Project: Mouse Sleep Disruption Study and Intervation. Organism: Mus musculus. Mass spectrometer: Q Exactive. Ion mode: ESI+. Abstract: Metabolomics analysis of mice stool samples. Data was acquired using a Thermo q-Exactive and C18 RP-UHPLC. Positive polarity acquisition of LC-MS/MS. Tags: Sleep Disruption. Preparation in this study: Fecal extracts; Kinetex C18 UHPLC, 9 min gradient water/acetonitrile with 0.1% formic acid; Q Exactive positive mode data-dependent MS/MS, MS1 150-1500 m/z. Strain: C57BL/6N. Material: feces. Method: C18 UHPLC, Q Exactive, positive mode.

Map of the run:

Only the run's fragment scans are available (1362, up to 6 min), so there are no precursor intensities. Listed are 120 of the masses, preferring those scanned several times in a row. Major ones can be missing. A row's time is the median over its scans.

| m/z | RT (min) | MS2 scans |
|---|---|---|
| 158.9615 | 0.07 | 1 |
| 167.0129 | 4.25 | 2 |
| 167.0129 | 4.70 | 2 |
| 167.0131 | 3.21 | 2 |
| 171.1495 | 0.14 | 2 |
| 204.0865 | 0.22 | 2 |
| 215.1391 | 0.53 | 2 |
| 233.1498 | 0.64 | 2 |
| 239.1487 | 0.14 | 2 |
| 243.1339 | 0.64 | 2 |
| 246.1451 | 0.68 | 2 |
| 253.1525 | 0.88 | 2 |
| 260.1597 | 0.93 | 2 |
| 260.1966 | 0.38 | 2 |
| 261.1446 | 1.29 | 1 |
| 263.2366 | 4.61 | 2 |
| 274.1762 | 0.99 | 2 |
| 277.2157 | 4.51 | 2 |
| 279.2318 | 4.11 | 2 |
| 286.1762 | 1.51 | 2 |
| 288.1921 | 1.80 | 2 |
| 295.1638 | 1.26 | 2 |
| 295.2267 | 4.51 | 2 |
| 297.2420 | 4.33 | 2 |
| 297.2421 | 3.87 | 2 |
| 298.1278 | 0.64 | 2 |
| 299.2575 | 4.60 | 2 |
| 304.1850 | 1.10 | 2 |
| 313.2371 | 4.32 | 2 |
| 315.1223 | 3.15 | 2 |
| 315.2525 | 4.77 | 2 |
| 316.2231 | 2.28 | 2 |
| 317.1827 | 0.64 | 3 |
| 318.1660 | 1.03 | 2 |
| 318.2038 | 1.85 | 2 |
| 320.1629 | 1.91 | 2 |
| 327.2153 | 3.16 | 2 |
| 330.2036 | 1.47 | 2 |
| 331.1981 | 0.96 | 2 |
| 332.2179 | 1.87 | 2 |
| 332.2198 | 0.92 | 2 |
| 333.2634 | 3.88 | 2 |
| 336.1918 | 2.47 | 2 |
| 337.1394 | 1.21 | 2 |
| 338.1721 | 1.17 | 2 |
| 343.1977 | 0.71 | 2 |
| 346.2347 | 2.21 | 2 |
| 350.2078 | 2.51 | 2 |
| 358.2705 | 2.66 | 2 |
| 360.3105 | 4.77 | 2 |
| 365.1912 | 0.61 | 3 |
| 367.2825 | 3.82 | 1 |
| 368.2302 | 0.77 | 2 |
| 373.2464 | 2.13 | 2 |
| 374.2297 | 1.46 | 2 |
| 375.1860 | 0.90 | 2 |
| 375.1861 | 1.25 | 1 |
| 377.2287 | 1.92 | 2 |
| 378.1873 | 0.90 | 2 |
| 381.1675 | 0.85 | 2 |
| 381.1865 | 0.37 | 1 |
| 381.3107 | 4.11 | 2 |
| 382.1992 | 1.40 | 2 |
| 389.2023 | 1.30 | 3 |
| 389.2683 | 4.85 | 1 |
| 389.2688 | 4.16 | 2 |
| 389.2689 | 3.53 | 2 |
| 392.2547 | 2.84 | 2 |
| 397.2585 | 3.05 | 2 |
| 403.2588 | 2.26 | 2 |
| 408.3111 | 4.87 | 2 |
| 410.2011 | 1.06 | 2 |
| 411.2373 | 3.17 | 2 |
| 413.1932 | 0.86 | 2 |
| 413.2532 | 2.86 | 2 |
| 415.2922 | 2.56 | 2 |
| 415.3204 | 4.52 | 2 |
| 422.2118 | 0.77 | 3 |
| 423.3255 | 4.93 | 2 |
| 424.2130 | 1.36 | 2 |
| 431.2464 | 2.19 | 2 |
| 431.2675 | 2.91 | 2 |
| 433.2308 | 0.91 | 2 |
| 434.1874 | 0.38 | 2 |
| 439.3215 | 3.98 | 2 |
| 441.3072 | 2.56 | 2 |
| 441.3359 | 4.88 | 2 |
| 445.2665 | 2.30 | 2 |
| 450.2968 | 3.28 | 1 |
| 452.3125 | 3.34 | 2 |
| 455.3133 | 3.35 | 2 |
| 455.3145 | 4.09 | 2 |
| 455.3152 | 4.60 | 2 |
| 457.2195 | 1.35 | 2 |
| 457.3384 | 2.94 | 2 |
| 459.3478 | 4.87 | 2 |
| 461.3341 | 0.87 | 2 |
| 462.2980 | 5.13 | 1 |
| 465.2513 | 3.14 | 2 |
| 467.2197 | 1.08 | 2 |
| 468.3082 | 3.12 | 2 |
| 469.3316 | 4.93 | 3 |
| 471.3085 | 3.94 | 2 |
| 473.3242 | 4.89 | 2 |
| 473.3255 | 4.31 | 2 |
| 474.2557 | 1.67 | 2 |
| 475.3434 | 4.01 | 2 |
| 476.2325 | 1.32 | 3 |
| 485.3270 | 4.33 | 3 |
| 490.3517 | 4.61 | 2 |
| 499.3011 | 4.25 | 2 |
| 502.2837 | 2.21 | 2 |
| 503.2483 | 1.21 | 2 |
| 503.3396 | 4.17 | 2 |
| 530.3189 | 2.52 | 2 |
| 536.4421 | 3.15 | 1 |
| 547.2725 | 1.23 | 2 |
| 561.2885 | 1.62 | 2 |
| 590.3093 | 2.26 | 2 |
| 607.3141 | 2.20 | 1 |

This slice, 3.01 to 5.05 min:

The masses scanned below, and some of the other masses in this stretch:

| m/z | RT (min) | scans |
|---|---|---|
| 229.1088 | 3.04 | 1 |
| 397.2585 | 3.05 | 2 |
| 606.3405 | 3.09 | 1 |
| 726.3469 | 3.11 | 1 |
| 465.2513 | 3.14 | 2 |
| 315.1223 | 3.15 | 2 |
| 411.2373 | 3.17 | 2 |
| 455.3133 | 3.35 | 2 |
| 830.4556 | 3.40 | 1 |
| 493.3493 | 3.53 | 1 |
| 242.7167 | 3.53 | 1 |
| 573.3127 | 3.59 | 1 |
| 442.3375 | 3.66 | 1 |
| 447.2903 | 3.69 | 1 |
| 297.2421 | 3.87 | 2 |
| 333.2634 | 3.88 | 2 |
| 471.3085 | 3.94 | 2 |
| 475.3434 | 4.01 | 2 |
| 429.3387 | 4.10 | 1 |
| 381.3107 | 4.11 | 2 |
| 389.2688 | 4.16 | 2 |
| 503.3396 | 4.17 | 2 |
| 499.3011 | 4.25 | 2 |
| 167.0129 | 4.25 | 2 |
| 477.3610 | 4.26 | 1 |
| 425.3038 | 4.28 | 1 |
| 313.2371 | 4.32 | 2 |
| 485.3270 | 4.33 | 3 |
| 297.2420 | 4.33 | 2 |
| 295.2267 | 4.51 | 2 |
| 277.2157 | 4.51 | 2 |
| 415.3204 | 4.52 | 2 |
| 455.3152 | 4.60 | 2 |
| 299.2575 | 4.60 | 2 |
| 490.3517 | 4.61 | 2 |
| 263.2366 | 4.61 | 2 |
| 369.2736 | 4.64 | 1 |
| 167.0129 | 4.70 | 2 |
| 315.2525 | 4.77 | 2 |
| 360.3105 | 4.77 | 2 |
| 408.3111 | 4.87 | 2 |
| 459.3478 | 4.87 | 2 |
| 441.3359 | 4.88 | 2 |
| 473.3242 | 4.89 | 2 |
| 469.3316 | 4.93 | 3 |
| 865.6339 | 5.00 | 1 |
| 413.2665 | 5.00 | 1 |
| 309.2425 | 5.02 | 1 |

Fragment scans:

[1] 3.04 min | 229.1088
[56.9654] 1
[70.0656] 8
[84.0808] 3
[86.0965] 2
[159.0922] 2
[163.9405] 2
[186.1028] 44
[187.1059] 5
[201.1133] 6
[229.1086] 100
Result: Best ion formula, uncertain: C12H13N4O+. Confidence 0.72.
Structure candidates for C12H12N4O [M+H]+, most likely first: CC1(C)CC2(C)OC(=N)C1(C#N)C2(C#N)C#N 0.39; other 0.61
Assigned peaks: m/z 229.1086 C12H13N4O+ (precursor); m/z 201.1133 C11H13N4+ (loss of CO); m/z 186.1028 C11H12N3+ (loss of HNCO); m/z 159.0922 C10H11N2+ (loss of C2H2N2O); m/z 70.0656 C4H8N+ (loss of C8H5N3O)

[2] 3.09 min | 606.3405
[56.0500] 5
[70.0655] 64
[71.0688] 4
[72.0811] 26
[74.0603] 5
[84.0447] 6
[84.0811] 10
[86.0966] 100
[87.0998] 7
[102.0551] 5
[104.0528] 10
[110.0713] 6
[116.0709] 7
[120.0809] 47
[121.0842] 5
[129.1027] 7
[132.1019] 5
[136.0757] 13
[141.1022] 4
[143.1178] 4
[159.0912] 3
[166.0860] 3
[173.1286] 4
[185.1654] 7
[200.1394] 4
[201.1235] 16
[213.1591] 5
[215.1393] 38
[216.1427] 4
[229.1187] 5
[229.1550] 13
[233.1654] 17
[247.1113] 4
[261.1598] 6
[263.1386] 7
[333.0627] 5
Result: Low-mass fragments fit 116.0709 C5H10NO2+, 86.0966 C5H12N+, 84.0811 C5H10N+, 84.0447 C4H6NO+, 72.0811 C4H10N+, 70.0655 C4H8N+. No confident formula. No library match.

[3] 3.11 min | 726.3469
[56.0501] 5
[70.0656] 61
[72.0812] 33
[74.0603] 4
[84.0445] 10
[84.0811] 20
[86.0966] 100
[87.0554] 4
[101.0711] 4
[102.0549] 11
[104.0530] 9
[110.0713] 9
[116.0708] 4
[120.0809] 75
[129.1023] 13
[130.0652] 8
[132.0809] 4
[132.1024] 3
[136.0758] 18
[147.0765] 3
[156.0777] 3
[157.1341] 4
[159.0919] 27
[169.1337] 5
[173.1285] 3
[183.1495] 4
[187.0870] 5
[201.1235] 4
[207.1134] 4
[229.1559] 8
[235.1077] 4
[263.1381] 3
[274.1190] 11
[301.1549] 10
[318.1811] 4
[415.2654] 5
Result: Low-mass fragments fit 159.0919 C10H11N2+, 130.0652 C9H8N+, 102.0549 C4H8NO2+, 86.0966 C5H12N+, 84.0811 C5H10N+, 84.0445 C4H6NO+, 72.0812 C4H10N+, 70.0656 C4H8N+. No confident formula. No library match.

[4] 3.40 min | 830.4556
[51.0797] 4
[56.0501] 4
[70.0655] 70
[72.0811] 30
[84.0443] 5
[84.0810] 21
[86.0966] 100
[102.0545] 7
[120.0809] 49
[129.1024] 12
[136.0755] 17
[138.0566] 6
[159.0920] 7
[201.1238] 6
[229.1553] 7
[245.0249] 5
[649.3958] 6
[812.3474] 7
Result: Low-mass fragments fit 159.0920 C10H11N2+, 102.0545 C4H8NO2+, 86.0966 C5H12N+, 84.0810 C5H10N+, 72.0811 C4H10N+, 70.0655 C4H8N+. No confident formula. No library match.

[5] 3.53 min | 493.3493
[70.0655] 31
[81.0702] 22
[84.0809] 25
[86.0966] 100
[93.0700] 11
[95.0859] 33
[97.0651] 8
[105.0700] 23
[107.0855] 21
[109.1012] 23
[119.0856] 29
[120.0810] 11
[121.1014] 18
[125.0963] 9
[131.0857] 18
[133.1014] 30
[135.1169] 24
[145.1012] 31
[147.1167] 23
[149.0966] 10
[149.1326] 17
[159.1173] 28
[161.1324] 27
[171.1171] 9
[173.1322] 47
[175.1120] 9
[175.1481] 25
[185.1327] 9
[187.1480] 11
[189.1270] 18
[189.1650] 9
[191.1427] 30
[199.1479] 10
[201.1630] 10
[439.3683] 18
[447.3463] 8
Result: Low-mass fragments fit 173.1322 C13H17+, 171.1171 C13H15+, 161.1324 C12H17+, 159.1173 C12H15+, 149.1326 C11H17+, 149.0966 C10H13O+, 147.1167 C11H15+, 145.1012 C11H13+, 135.1169 C10H15+, 133.1014 C10H13+, 131.0857 C10H11+, 121.1014 C9H13+, 119.0856 C9H11+, 109.1012 C8H13+, 107.0855 C8H11+, 105.0700 C8H9+, 97.0651 C6H9O+, 95.0859 C7H11+, 93.0700 C7H9+, 86.0966 C5H12N+, 84.0809 C5H10N+, 81.0702 C6H9+, 70.0655 C4H8N+. Ranked ion formulas (unconfirmed): C24H49N2O8+ 0.36. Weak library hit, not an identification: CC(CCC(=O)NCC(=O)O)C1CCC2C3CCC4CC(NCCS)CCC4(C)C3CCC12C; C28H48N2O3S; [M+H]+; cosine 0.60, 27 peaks.

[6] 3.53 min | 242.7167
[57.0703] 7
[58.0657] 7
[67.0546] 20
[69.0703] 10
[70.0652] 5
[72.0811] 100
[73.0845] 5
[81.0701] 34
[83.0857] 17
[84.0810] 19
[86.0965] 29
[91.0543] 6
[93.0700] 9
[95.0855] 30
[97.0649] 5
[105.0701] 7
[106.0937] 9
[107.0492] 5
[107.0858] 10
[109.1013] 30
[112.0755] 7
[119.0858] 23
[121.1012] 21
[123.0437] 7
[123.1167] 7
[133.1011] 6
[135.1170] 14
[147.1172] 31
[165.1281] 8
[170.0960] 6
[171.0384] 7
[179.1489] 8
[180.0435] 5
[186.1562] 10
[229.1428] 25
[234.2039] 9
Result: No confident formula. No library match.

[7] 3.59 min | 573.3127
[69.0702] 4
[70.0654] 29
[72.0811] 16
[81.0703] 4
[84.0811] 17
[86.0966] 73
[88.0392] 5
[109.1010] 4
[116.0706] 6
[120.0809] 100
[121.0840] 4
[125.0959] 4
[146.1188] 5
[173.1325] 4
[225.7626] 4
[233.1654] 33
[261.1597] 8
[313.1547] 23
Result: Low-mass fragments fit 116.0706 C5H10NO2+, 88.0392 C3H6NO2+, 86.0966 C5H12N+, 84.0811 C5H10N+, 72.0811 C4H10N+, 70.0654 C4H8N+. No confident formula. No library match.

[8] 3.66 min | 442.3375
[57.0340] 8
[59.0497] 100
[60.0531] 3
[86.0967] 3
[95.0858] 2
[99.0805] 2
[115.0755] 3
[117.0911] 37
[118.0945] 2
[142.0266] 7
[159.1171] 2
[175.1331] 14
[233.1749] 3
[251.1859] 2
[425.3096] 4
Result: Likely PPG (7), CC(O)COC(C)COC(C)COC(C)COC(C)COC(C)COC(C)CO (C21H44O8, [M+NH4]+). Confidence 0.85.
Structure candidates for C21H44O8 [M+NH4]+, most likely first: PPG (7), CC(O)COC(C)COC(C)COC(C)COC(C)COC(C)COC(C)CO 0.85; CC(O)COCC(C)OCC(C)OCC(C)OCC(C)OCC(C)OCC(C)O 0.03; other 0.12
Assigned peaks: m/z 425.3096 C21H45O8+ (loss of NH3); m/z 175.1331 C9H19O3+; m/z 117.0911 C6H13O2+; m/z 59.0497 C3H7O+; m/z 57.0340 C3H5O+

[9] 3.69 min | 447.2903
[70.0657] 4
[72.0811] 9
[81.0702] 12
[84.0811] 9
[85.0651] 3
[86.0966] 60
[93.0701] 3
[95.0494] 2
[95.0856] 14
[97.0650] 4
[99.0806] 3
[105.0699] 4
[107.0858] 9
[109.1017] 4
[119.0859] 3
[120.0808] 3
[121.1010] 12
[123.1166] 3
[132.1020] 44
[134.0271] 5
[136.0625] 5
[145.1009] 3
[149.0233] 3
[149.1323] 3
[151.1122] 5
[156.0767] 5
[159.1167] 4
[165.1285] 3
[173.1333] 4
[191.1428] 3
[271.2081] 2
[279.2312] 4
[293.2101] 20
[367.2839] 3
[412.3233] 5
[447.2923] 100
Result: Appears at about the same time as scan 8, and together they fit one molecule, C21H44O8, as [M+NH4]+ there and [M+Na]+ here. Without that clue: Low-mass fragments fit 173.1333 C13H17+, 165.1285 C11H17O+, 159.1167 C12H15+, 156.0767 C6H10N3O2+, 151.1122 C10H15O+, 149.1323 C11H17+, 145.1009 C11H13+, 123.1166 C9H15+, 121.1010 C9H13+, 119.0859 C9H11+, 109.1017 C8H13+, 107.0858 C8H11+, 105.0699 C8H9+, 95.0856 C7H11+, 86.0966 C5H12N+, 84.0811 C5H10N+, 81.0702 C6H9+, 72.0811 C4H10N+, 70.0657 C4H8N+. No confident formula. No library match.

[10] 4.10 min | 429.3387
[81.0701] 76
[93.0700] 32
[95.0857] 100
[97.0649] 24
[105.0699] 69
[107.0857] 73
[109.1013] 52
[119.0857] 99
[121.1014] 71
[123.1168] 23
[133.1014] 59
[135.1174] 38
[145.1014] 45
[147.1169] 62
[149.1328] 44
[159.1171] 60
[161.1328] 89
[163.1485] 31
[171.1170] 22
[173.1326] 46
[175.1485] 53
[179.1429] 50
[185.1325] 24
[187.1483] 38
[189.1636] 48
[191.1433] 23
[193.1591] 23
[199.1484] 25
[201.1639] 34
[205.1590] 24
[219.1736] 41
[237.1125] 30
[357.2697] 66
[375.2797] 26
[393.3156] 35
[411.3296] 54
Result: Mass differences fit H2O to 411.3296. Low-mass fragments fit 173.1326 C13H17+, 171.1170 C13H15+, 163.1485 C12H19+, 161.1328 C12H17+, 159.1171 C12H15+, 149.1328 C11H17+, 147.1169 C11H15+, 145.1014 C11H13+, 135.1174 C10H15+, 133.1014 C10H13+, 123.1168 C9H15+, 121.1014 C9H13+, 119.0857 C9H11+, 109.1013 C8H13+, 107.0857 C8H11+, 105.0699 C8H9+, 95.0857 C7H11+, 93.0700 C7H9+, 81.0701 C6H9+. No confident formula. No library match.

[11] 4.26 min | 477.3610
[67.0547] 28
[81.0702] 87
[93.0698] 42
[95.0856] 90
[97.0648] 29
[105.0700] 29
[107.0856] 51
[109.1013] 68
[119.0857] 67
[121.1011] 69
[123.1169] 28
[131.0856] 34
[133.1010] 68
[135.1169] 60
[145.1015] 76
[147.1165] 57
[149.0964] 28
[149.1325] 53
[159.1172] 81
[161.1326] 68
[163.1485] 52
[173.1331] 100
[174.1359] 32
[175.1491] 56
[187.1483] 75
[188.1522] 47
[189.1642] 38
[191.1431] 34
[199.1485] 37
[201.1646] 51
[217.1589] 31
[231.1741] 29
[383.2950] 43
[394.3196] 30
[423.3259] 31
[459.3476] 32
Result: Low-mass fragments fit 173.1331 C13H17+, 163.1485 C12H19+, 161.1326 C12H17+, 159.1172 C12H15+, 149.1325 C11H17+, 149.0964 C10H13O+, 147.1165 C11H15+, 145.1015 C11H13+, 135.1169 C10H15+, 133.1010 C10H13+, 131.0856 C10H11+, 123.1169 C9H15+, 121.1011 C9H13+, 119.0857 C9H11+, 109.1013 C8H13+, 107.0856 C8H11+, 105.0700 C8H9+, 95.0856 C7H11+, 93.0698 C7H9+, 81.0702 C6H9+, 67.0547 C5H7+. Ranked ion formulas (unconfirmed): C28H50N2O2P+ 0.45. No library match.

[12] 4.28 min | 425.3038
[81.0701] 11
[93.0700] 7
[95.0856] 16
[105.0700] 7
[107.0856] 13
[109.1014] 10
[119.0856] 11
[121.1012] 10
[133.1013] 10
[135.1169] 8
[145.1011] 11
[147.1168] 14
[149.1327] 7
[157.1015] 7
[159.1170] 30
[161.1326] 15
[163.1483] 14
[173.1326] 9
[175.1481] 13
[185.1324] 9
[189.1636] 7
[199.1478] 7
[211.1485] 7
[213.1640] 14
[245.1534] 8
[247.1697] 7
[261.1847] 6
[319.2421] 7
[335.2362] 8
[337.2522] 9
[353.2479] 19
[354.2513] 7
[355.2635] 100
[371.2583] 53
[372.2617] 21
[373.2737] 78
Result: Best ion formula, uncertain: C28H41O3+. Confidence 0.74.
Structure candidates for C28H44O5 [M+H-2H2O]+, most likely first: CC(CCC(=O)OCC=CCO)C1CCC2C3CC(=O)C4CC(O)CCC4(C)C3CCC12C 0.13; CC(CCC(=O)OCC#CCO)C1CCC2C3C(O)CC4CC(O)CCC4(C)C3CCC12C (in silico) 0.03; other 0.84
Assigned peaks: m/z 373.2737 C24H37O3+ (loss of C4H4); m/z 371.2583 C24H35O3+ (loss of C4H6); m/z 355.2635 C24H35O2+ (loss of C4H6O); m/z 353.2479 C24H33O2+ (loss of C4H8O); m/z 337.2522 C24H33O+ (loss of C4H8O2); m/z 335.2362 C24H31O+ (loss of C4H10O2); m/z 319.2421 C24H31+ (loss of C4H10O3); m/z 261.1847 C17H25O2+ (loss of C11H16O); m/z 247.1697 C16H23O2+ (loss of C12H18O); m/z 245.1534 C16H21O2+ (loss of C12H20O); m/z 213.1640 C16H21+; m/z 211.1485 C16H19+; m/z 199.1478 C15H19+; m/z 189.1636 C14H21+; m/z 185.1324 C14H17+; m/z 175.1481 C13H19+; m/z 173.1326 C13H17+; m/z 163.1483 C12H19+; m/z 161.1326 C12H17+; m/z 159.1170 C12H15+; m/z 157.1015 C12H13+; m/z 149.1327 C11H17+; m/z 147.1168 C11H15+; m/z 145.1011 C11H13+; m/z 135.1169 C10H15+; m/z 133.1013 C10H13+; m/z 121.1012 C9H13+; m/z 119.0856 C9H11+; m/z 109.1014 C8H13+; m/z 107.0856 C8H11+; m/z 105.0700 C8H9+; m/z 95.0856 C7H11+; m/z 93.0700 C7H9+; m/z 81.0701 C6H9+

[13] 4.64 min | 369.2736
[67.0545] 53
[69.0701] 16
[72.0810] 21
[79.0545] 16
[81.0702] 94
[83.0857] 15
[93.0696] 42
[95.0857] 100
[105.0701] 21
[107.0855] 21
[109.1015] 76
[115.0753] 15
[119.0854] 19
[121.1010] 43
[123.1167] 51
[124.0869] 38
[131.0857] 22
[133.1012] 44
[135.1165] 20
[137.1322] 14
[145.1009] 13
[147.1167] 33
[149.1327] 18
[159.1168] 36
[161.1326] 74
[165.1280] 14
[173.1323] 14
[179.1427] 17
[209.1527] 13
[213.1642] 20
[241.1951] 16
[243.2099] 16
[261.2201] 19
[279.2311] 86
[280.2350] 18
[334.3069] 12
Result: Low-mass fragments fit 165.1280 C11H17O+, 161.1326 C12H17+, 159.1168 C12H15+, 149.1327 C11H17+, 147.1167 C11H15+, 145.1009 C11H13+, 137.1322 C10H17+, 135.1165 C10H15+, 133.1012 C10H13+, 131.0857 C10H11+, 124.0869 C6H10N3+, 123.1167 C9H15+, 121.1010 C9H13+, 119.0854 C9H11+, 109.1015 C8H13+, 107.0855 C8H11+, 105.0701 C8H9+, 95.0857 C7H11+, 93.0696 C7H9+, 83.0857 C6H11+, 81.0702 C6H9+, 79.0545 C6H7+, 72.0810 C4H10N+, 69.0701 C5H9+, 67.0545 C5H7+. Ranked ion formulas (unconfirmed): C20H37N2O4+ 0.35. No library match.

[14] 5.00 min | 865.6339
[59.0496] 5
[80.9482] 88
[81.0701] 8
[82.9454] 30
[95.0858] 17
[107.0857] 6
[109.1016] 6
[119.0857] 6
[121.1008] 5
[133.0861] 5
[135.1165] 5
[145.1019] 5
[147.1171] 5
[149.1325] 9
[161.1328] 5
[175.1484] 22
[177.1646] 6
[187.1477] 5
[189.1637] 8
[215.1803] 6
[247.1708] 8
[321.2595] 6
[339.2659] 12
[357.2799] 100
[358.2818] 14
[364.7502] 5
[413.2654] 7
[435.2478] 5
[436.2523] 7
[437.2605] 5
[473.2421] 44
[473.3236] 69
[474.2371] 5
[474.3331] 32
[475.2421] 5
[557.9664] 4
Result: Low-mass fragments fit 161.1328 C12H17+, 149.1325 C11H17+, 147.1171 C11H15+, 135.1165 C10H15+, 121.1008 C9H13+, 119.0857 C9H11+, 109.1016 C8H13+, 107.0857 C8H11+, 95.0858 C7H11+, 81.0701 C6H9+. No confident formula. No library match.

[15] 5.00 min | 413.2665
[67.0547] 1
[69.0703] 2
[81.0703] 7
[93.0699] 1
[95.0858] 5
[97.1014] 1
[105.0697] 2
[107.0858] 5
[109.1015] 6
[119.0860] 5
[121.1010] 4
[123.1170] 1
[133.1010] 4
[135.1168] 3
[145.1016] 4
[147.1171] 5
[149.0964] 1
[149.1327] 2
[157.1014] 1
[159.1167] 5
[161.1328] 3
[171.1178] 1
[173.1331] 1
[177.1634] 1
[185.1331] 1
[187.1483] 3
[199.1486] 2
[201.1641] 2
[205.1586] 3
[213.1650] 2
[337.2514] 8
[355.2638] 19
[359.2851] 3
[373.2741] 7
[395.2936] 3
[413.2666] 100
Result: Likely formula C24H38O4 ([M+Na]+, ion C24H38NaO4+). Confidence 0.97. Class: Steroids and steroid derivatives.
Structure candidates for C24H38O4 [M+Na]+, most likely first: Apocholic acid, CC(CCC(=O)O)C1CCC2=C3CCC4CC(O)CCC4(C)C3CC(O)C21C 0.21; 3a,7k-chenodeoxy-cholic-acid, CC(CCC(=O)O)C1CCC2C3C(=O)CC4CC(O)CCC4(C)C3CCC12C 0.19; 6beta-Hydroxy-3-oxo-5beta-cholan-24-oic Acid, CC(CCC(=O)O)C1CCC2C3CC(O)C4CC(=O)CCC4(C)C3CCC12C 0.06; 3beta-Hydroxy-11-oxo-5beta-cholan-24-oic Acid, CC(CCC(=O)O)C1CCC2C3CCC4CC(O)CCC4(C)C3C(=O)CC12C 0.06; other 0.48
Assigned peaks: m/z 413.2666 C24H38NaO4+ (precursor); m/z 373.2741 C24H37O3+ (loss of HNaO); m/z 355.2638 C24H35O2+; m/z 213.1650 C16H21+; m/z 205.1586 C14H21O+; m/z 201.1641 C15H21+; m/z 199.1486 C15H19+; m/z 187.1483 C14H19+; m/z 185.1331 C14H17+; m/z 177.1634 C13H21+; m/z 173.1331 C13H17+; m/z 171.1178 C13H15+; m/z 161.1328 C12H17+; m/z 159.1167 C12H15+; m/z 157.1014 C12H13+; m/z 149.1327 C11H17+; m/z 149.0964 C10H13O+; m/z 147.1171 C11H15+; m/z 145.1016 C11H13+; m/z 135.1168 C10H15+; m/z 133.1010 C10H13+; m/z 123.1170 C9H15+; m/z 121.1010 C9H13+; m/z 119.0860 C9H11+; m/z 109.1015 C8H13+; m/z 107.0858 C8H11+; m/z 105.0697 C8H9+; m/z 97.1014 C7H13+; m/z 95.0858 C7H11+; m/z 93.0699 C7H9+; m/z 81.0703 C6H9+; m/z 69.0703 C5H9+; m/z 67.0547 C5H7+

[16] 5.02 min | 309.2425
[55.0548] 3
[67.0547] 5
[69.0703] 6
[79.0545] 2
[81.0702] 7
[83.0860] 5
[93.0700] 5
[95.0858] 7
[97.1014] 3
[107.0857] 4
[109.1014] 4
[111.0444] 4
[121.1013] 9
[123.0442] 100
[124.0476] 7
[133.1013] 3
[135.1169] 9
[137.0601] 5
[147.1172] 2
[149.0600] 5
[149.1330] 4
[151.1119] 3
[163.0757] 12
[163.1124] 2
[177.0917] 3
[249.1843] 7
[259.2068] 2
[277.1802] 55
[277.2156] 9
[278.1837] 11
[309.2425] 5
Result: Likely formula C19H32O3 ([M+H]+, ion C19H33O3+). Confidence 0.73.
Assigned peaks: m/z 309.2425 C19H33O3+ (precursor); m/z 277.2156 C18H29O2+ (loss of CH4O); m/z 249.1843 C16H25O2+ (loss of C3H8O); m/z 163.0757 C10H11O2+; m/z 149.0600 C9H9O2+; m/z 137.0601 C8H9O2+ (loss of C11H24O); m/z 135.1169 C10H15+ (loss of C9H18O3); m/z 123.0442 C7H7O2+ (loss of C12H26O); m/z 121.1013 C9H13+ (loss of C10H20O3); m/z 107.0857 C8H11+; m/z 95.0858 C7H11+; m/z 93.0700 C7H9+; m/z 83.0860 C6H11+; m/z 81.0702 C6H9+; m/z 69.0703 C5H9+; m/z 67.0547 C5H7+

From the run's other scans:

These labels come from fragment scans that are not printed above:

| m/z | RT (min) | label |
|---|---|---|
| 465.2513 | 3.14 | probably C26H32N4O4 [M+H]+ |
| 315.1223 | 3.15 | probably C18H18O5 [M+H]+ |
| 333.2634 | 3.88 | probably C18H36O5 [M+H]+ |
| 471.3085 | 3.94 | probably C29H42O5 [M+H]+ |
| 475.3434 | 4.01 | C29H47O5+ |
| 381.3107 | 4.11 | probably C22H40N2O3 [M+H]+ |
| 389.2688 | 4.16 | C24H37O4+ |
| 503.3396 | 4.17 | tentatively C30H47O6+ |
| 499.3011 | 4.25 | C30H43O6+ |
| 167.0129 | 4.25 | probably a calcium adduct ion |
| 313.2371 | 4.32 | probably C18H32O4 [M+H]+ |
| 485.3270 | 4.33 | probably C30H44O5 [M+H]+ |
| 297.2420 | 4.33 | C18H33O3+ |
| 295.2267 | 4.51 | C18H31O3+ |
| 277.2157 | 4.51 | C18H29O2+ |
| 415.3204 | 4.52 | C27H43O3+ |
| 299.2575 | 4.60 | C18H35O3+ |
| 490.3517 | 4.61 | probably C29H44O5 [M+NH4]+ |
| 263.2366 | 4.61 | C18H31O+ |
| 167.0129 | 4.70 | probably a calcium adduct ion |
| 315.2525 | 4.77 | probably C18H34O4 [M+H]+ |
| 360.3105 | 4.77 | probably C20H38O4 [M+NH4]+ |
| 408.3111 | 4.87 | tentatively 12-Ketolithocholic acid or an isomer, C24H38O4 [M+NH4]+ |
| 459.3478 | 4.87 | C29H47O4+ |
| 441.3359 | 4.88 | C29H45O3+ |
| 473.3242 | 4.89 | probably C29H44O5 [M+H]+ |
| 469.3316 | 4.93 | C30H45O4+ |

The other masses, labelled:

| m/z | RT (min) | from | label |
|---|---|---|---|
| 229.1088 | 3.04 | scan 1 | tentatively C12H13N4O+ |
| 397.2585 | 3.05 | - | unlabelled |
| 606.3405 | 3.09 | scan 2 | unlabelled |
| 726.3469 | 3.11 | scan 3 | unlabelled |
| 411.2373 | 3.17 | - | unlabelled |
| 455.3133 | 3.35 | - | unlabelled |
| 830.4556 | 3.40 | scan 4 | unlabelled |
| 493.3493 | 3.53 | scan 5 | unlabelled |
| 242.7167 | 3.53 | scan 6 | unlabelled |
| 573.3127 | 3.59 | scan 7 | unlabelled |
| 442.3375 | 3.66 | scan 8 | likely PPG (7), C21H44O8 [M+NH4]+, usually a lab contaminant |
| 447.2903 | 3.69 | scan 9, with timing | probably [M+Na]+ of the molecule that gives 442.3375 (likely PPG (7)), usually a lab contaminant |
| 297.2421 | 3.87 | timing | probably [M+H-2H2O]+ of the molecule that gives 333.2634 (C18H36O5) |
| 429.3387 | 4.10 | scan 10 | unlabelled |
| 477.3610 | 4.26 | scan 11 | unlabelled |
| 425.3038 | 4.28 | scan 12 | tentatively C28H41O3+ |
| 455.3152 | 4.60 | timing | probably [M+H-H2O]+ of the molecule that gives 490.3517 (C29H44O5) |
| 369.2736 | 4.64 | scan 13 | unlabelled |
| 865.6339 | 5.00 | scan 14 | unlabelled |
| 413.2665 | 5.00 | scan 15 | probably C24H38O4 [M+Na]+ |
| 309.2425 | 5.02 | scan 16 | probably C19H32O3 [M+H]+ |

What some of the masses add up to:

- At 3.66 min, 2 masses probably come from one molecule, likely PPG (7) (C21H44O8), usually a lab contaminant: 442.3375 [M+NH4]+ and 447.2903 [M+Na]+.
- At 3.88 min, 2 masses probably come from one molecule, C18H36O5: 333.2634 [M+H]+ and 297.2421 [M+H-2H2O]+.
- At 4.61 min, 2 masses probably come from one molecule, C29H44O5: 490.3517 [M+NH4]+ and 455.3152 [M+H-H2O]+.